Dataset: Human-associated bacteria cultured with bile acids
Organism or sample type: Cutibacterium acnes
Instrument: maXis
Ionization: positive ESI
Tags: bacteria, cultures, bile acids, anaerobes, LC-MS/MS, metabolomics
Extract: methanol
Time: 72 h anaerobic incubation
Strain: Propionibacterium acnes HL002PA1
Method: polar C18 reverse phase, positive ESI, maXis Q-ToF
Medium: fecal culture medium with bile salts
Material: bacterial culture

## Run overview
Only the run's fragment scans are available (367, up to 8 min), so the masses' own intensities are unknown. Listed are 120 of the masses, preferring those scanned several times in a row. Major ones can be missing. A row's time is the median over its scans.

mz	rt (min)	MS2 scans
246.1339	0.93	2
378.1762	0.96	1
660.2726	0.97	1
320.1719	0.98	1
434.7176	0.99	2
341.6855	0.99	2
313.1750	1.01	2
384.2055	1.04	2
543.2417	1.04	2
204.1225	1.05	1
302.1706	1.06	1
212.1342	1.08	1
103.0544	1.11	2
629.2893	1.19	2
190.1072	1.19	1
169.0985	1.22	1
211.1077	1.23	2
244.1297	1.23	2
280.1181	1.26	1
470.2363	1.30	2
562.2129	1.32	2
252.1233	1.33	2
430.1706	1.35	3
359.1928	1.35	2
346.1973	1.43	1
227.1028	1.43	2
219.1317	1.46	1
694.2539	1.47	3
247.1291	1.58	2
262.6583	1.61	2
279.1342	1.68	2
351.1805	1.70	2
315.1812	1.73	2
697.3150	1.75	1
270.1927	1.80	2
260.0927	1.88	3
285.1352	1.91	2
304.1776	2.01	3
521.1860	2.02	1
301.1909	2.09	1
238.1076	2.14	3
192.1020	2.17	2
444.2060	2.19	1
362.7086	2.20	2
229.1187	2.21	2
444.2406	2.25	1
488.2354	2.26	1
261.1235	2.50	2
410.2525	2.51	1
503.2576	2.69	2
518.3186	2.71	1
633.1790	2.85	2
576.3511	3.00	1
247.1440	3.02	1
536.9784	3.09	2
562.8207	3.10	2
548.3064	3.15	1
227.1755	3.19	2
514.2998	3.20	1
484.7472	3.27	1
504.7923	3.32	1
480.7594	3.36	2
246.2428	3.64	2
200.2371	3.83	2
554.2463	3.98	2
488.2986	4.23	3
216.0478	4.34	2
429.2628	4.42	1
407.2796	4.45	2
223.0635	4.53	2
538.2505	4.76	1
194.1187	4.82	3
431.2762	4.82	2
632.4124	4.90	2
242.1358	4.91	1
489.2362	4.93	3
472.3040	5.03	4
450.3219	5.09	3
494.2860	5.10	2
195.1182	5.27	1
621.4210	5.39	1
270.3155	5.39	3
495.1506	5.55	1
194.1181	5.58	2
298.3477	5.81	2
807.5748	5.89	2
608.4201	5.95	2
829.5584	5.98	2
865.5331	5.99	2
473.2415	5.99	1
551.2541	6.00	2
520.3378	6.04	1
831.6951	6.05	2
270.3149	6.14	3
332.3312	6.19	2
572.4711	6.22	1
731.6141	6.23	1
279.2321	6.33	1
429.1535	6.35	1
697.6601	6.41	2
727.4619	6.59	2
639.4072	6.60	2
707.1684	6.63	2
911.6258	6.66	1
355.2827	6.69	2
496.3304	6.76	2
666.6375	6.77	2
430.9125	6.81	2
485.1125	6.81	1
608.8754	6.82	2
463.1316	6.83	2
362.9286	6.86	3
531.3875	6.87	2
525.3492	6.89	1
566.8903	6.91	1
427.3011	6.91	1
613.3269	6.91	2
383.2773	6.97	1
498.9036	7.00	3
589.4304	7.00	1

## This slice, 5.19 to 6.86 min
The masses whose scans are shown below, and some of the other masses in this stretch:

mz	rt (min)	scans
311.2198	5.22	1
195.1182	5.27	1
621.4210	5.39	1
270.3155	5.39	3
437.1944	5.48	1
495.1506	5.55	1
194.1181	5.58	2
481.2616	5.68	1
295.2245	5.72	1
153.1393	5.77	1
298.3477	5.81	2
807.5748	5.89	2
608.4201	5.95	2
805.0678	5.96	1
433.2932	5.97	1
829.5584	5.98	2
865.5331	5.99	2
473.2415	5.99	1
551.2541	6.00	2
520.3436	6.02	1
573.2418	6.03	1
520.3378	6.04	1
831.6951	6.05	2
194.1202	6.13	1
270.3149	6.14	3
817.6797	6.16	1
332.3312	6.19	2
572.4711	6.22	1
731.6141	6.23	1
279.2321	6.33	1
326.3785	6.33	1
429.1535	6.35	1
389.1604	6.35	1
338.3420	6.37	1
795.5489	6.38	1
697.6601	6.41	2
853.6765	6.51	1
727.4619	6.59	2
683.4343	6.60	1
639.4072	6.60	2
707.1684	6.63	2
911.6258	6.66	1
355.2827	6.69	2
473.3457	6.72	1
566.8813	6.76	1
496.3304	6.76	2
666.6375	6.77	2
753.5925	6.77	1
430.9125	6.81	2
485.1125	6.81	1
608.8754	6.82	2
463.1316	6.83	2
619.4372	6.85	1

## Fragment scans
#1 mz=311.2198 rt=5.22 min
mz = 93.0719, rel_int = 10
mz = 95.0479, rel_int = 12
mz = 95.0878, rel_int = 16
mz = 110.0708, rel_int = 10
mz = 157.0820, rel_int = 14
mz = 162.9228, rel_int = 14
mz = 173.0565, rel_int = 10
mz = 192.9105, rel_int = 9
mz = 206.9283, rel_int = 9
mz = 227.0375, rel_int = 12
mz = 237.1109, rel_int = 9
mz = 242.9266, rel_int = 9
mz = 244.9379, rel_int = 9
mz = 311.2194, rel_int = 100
Ion formula probably C16H32NaO4+. Another ion of the same compound would help confirm this.

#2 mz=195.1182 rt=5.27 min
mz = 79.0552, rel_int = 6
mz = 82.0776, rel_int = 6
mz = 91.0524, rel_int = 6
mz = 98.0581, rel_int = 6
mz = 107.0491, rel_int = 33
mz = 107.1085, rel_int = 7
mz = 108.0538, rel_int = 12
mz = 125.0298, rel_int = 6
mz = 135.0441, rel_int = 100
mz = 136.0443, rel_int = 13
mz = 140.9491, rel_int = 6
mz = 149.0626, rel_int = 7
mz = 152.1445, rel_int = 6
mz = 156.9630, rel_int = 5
Losses from the precursor: C3H9N to 136.0443.

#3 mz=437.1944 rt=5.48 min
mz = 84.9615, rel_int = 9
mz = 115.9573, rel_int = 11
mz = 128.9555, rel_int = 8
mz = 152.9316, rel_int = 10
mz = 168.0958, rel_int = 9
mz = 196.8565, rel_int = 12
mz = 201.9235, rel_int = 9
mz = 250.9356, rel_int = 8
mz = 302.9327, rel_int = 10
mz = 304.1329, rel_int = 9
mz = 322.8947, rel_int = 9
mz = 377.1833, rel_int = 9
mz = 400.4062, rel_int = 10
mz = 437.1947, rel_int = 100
Ion formula probably C24H30NaO6+. This scan alone may not settle the call.

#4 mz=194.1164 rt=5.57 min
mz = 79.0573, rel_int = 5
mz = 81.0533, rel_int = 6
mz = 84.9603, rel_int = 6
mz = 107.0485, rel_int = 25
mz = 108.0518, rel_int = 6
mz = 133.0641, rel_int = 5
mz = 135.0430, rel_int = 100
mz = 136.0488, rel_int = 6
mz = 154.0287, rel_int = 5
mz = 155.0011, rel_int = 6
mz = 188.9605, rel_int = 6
Composition C11H16NO2+; not identified further. This scan alone may not settle the call.

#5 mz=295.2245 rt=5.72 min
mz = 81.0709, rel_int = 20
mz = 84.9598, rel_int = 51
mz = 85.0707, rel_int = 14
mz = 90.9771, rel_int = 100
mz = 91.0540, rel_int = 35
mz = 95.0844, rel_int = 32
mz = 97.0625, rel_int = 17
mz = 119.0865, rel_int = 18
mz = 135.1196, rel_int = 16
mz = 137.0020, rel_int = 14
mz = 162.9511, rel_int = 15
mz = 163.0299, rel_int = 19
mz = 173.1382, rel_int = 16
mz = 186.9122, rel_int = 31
Small ions: 91.0540 C7H7+. Commonly read as 91.0540 (benzyl or tropylium), though other structures fit.

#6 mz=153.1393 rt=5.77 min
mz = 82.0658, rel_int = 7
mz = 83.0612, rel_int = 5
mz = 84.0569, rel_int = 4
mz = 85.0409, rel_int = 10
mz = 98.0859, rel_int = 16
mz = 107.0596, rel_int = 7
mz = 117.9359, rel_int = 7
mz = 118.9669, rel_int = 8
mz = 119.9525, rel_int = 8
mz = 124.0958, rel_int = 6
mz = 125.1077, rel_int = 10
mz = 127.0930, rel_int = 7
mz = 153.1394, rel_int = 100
Composition C9H17N2+; not identified further. This scan alone may not settle the call.

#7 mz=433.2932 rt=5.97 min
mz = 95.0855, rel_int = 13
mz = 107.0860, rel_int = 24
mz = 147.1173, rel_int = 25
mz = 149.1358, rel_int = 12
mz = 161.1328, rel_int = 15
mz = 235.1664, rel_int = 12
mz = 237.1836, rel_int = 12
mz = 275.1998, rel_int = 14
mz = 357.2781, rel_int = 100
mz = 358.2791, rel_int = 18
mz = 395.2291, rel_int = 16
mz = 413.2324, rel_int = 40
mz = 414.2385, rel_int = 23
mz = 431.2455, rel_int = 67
Ion formula probably C24H42NaO5+. Another ion of the same compound would help confirm this. (p = 0.89).
Peaks:
275.1998 C18H27O2+
235.1664 C13H24NaO2+
161.1328 C12H17+
147.1173 C11H15+
107.0860 C8H11+
95.0855 C7H11+

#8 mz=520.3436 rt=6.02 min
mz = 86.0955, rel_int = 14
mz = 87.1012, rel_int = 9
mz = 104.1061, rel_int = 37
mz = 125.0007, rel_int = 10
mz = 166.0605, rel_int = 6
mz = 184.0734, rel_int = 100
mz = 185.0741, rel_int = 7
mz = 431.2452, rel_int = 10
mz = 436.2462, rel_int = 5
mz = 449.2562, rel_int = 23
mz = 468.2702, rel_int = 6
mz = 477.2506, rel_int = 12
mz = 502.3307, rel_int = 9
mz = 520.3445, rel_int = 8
Tentatively the lipid LPC 18:2 (C26H50NO7P, [M+H]+). This scan alone may not settle the call. (p = 0.53).
Peaks:
520.3445 C26H51NO7P+ (precursor)
502.3307 C26H49NO6P+
436.2462 C20H39NO7P+
184.0734 C5H15NO4P+
125.0007 C2H6O4P+
104.1061 C5H14NO+
86.0955 C5H12N+

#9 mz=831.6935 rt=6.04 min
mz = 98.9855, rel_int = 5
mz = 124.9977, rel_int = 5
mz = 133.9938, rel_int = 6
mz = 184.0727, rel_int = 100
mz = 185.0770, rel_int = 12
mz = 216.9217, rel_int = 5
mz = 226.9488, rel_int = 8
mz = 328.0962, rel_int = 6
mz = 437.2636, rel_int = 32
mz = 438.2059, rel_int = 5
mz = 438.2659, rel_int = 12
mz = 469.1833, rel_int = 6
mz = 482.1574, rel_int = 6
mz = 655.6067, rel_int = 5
Ion formula probably C47H96N2O7P+. (p = 0.74).
Peaks:
184.0727 C5H15NO4P+
124.9977 C4HN2O3+

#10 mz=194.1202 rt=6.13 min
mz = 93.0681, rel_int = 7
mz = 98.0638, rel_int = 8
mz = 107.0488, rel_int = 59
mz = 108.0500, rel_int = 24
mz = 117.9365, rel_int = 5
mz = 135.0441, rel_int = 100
Ion formula probably C11H16NO2+. (p = 0.79).
Peaks:
135.0441 C8H7O2+
107.0488 C7H7O+

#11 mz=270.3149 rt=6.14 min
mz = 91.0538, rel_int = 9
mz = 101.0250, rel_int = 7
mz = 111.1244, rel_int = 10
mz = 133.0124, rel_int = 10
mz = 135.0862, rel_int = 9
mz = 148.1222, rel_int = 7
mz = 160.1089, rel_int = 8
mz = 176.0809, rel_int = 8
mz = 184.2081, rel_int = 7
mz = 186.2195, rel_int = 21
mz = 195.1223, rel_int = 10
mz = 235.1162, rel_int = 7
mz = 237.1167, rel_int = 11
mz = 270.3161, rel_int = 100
Composition C18H40N+; not identified further. This scan alone may not settle the call.

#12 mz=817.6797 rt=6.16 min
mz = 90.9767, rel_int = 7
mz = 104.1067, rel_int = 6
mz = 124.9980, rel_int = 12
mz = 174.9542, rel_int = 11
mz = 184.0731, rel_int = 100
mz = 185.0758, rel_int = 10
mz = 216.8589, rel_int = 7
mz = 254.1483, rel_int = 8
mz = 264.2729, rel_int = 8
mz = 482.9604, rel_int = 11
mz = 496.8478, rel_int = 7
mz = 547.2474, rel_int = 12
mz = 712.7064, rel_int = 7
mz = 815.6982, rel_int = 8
Likely the lipid PC O-38:2 (C46H90NO7P, [M+NH4]+). (p = 0.74).
Peaks:
184.0731 C5H15NO4P+
124.9980 C4HN2O3+
104.1067 C5H14NO+

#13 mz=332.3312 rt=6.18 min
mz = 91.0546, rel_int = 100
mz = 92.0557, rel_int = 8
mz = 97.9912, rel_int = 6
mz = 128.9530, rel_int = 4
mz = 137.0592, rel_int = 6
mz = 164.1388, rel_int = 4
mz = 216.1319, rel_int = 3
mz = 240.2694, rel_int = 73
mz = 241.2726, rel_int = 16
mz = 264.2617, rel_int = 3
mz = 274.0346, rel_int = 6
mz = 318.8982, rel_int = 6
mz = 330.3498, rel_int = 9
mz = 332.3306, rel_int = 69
Likely Benzyl-dimethyl-tetradecylammonium, CCCCCCCCCCCCCC[N+](C)(C)Cc1ccccc1 or a close isomer (C23H42N, [M]+). (p = 0.90).
Peaks:
332.3306 C23H42N+ (precursor)
240.2694 C16H34N+
91.0546 C7H7+

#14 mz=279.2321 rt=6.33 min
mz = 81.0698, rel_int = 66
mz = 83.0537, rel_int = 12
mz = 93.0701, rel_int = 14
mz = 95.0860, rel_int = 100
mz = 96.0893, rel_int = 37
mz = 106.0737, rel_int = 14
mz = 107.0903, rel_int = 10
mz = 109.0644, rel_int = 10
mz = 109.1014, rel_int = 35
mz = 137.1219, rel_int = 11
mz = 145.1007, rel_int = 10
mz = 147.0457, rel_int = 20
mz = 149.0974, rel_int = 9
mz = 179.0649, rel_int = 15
Composition C18H31O2+; not identified further. This scan alone may not settle the call. (p = 0.95).
Peaks:
145.1007 C11H13+
109.1014 C8H13+
109.0644 C7H9O+
95.0860 C7H11+
93.0701 C7H9+
81.0698 C6H9+

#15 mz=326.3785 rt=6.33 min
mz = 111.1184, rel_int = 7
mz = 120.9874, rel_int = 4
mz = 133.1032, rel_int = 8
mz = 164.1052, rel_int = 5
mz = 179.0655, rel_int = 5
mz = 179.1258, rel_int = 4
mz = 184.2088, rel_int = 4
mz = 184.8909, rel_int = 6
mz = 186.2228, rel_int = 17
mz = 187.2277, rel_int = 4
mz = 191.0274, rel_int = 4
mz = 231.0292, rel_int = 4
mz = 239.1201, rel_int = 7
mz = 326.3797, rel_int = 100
Ion formula probably C22H48N+.

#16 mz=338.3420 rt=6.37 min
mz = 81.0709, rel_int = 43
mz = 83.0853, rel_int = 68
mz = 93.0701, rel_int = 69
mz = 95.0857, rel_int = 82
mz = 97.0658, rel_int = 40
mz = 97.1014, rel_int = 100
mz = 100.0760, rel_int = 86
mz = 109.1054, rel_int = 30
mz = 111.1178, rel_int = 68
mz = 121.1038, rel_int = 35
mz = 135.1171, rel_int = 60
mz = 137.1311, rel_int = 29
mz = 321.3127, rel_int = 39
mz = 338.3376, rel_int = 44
Likely formula C22H43NO ([M+H]+, ion C22H44NO+). (p = 0.94).
Peaks:
135.1171 C10H15+
100.0760 C5H10NO+
97.1014 C7H13+
95.0857 C7H11+
93.0701 C7H9+
83.0853 C6H11+

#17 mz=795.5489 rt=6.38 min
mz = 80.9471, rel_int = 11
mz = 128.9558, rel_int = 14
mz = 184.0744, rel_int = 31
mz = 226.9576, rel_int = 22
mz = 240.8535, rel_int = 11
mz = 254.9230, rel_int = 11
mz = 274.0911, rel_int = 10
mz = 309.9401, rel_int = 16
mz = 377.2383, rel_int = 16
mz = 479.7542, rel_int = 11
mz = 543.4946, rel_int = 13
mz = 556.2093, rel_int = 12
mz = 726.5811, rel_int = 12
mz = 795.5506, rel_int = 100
Unassigned.

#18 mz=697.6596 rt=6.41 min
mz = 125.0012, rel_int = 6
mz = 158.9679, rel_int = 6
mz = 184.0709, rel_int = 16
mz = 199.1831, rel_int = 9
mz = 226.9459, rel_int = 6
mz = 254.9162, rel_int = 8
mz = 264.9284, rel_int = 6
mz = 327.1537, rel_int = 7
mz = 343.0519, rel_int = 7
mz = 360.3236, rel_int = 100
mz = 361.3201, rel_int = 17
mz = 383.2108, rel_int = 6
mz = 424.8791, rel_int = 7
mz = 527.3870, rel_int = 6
Elutes with scan 16, and the two masses fit one molecule, C22H43NO, as [M+H]+ there and [2M+Na]+ here. The ion is then C44H86N2NaO2+.
Peaks:
360.3236 C22H43NNaO+

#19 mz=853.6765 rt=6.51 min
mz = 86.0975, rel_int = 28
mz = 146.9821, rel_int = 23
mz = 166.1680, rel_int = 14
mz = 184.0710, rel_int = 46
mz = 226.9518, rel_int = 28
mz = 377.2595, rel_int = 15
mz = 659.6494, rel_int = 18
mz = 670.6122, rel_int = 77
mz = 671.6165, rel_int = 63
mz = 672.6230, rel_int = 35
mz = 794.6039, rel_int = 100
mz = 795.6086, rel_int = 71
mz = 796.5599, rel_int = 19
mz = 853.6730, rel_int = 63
Likely the lipid SM 42:1;O3 (C47H95N2O7P, [M+Na]+). (p = 0.74).
Peaks:
853.6730 C47H95N2NaO7P+ (precursor)
794.6039 C44H86NNaO7P+
146.9821 C2H5NaO4P+

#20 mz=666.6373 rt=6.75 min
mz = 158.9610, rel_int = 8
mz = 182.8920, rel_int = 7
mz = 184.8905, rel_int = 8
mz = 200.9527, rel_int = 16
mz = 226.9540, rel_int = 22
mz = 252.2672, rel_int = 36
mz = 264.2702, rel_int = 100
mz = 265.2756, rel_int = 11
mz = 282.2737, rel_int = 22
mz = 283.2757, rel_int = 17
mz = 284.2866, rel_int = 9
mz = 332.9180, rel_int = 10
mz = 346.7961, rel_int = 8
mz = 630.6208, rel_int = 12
Ion formula probably C42H84NO4+.

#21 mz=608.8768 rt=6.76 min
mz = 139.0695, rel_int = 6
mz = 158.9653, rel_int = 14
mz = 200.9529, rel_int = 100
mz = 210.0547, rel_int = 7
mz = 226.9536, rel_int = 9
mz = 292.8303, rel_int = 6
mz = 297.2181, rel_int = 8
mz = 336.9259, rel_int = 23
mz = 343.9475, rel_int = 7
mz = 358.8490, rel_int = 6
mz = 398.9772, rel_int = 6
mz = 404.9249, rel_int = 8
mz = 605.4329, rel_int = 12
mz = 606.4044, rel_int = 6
Likely inorganic or metal-containing ion. (p = 0.65)

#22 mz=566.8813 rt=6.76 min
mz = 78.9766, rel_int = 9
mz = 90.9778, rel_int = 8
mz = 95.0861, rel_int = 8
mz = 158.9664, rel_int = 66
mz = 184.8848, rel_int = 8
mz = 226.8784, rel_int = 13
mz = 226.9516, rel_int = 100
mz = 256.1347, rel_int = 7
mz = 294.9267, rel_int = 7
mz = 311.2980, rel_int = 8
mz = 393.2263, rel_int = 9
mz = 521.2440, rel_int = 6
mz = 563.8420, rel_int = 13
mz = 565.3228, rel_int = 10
Likely inorganic or metal-containing ion. (p = 0.65)

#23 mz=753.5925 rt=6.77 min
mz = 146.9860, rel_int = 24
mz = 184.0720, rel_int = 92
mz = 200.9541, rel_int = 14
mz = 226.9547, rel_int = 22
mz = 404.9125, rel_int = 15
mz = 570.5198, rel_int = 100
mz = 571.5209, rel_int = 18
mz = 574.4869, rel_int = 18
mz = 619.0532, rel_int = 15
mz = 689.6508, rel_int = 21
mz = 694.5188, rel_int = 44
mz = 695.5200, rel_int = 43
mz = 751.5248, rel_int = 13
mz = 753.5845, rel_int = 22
Ion formula probably C41H83N2NaO6P+. This scan alone may not settle the call.

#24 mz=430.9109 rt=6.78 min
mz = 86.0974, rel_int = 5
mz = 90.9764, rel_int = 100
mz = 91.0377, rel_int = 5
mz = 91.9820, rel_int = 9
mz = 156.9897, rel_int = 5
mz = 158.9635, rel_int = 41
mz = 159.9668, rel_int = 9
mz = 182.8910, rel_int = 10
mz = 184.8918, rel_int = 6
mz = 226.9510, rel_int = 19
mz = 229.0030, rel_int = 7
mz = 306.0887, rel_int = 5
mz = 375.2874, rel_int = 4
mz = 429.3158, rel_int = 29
Likely salt cluster ion. (p = 0.80)

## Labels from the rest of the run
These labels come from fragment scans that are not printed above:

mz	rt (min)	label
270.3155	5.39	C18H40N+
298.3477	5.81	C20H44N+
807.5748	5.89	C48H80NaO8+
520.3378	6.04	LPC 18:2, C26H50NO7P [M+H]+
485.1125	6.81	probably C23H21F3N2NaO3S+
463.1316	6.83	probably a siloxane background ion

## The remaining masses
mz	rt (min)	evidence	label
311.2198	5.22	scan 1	tentatively C16H32NaO4+
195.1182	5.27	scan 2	unlabelled
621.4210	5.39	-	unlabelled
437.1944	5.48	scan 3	tentatively C24H30NaO6+
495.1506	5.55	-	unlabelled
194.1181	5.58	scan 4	probably C11H16NO2+
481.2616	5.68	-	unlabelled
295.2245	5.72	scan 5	unlabelled
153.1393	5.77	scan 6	probably C9H17N2+
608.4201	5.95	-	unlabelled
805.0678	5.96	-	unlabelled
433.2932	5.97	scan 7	tentatively C24H42NaO5+
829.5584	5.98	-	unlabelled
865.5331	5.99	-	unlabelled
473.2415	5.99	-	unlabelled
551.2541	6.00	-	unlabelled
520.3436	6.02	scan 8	tentatively LPC 18:2, C26H50NO7P [M+H]+
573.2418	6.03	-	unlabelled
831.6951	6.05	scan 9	tentatively C47H96N2O7P+
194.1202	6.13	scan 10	tentatively C11H16NO2+
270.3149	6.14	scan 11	probably C18H40N+
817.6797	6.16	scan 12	likely PC O-38:2, C46H90NO7P [M+NH4]+
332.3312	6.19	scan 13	likely Benzyl-dimethyl-tetradecylammonium or an isomer, C23H42N [M]+, usually a lab contaminant
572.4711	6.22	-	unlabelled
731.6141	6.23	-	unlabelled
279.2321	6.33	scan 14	probably C18H31O2+
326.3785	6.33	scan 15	tentatively C22H48N+
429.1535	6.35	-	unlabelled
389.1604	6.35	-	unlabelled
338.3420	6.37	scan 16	probably C22H43NO [M+H]+
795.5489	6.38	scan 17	unlabelled
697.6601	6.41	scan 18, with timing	probably [2M+Na]+ of the molecule that gives 338.3420 (C22H43NO)
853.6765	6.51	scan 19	likely SM 42:1;O3, C47H95N2O7P [M+Na]+
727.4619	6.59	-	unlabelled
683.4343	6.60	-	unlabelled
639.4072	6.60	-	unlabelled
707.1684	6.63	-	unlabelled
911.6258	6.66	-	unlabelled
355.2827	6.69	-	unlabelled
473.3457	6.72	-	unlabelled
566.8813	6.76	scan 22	probably an inorganic or metal-containing ion
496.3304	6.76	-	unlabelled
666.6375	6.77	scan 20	tentatively C42H84NO4+
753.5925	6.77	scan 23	tentatively C41H83N2NaO6P+
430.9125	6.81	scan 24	probably a salt cluster ion
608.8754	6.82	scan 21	probably an inorganic or metal-containing ion
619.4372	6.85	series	probably a PEG-type polymer or detergent, one of a series with steps of C2H4O

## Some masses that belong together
- At 6.37 min, 2 masses probably come from one molecule, C22H43NO: 338.3420 [M+H]+ and 697.6601 [2M+Na]+.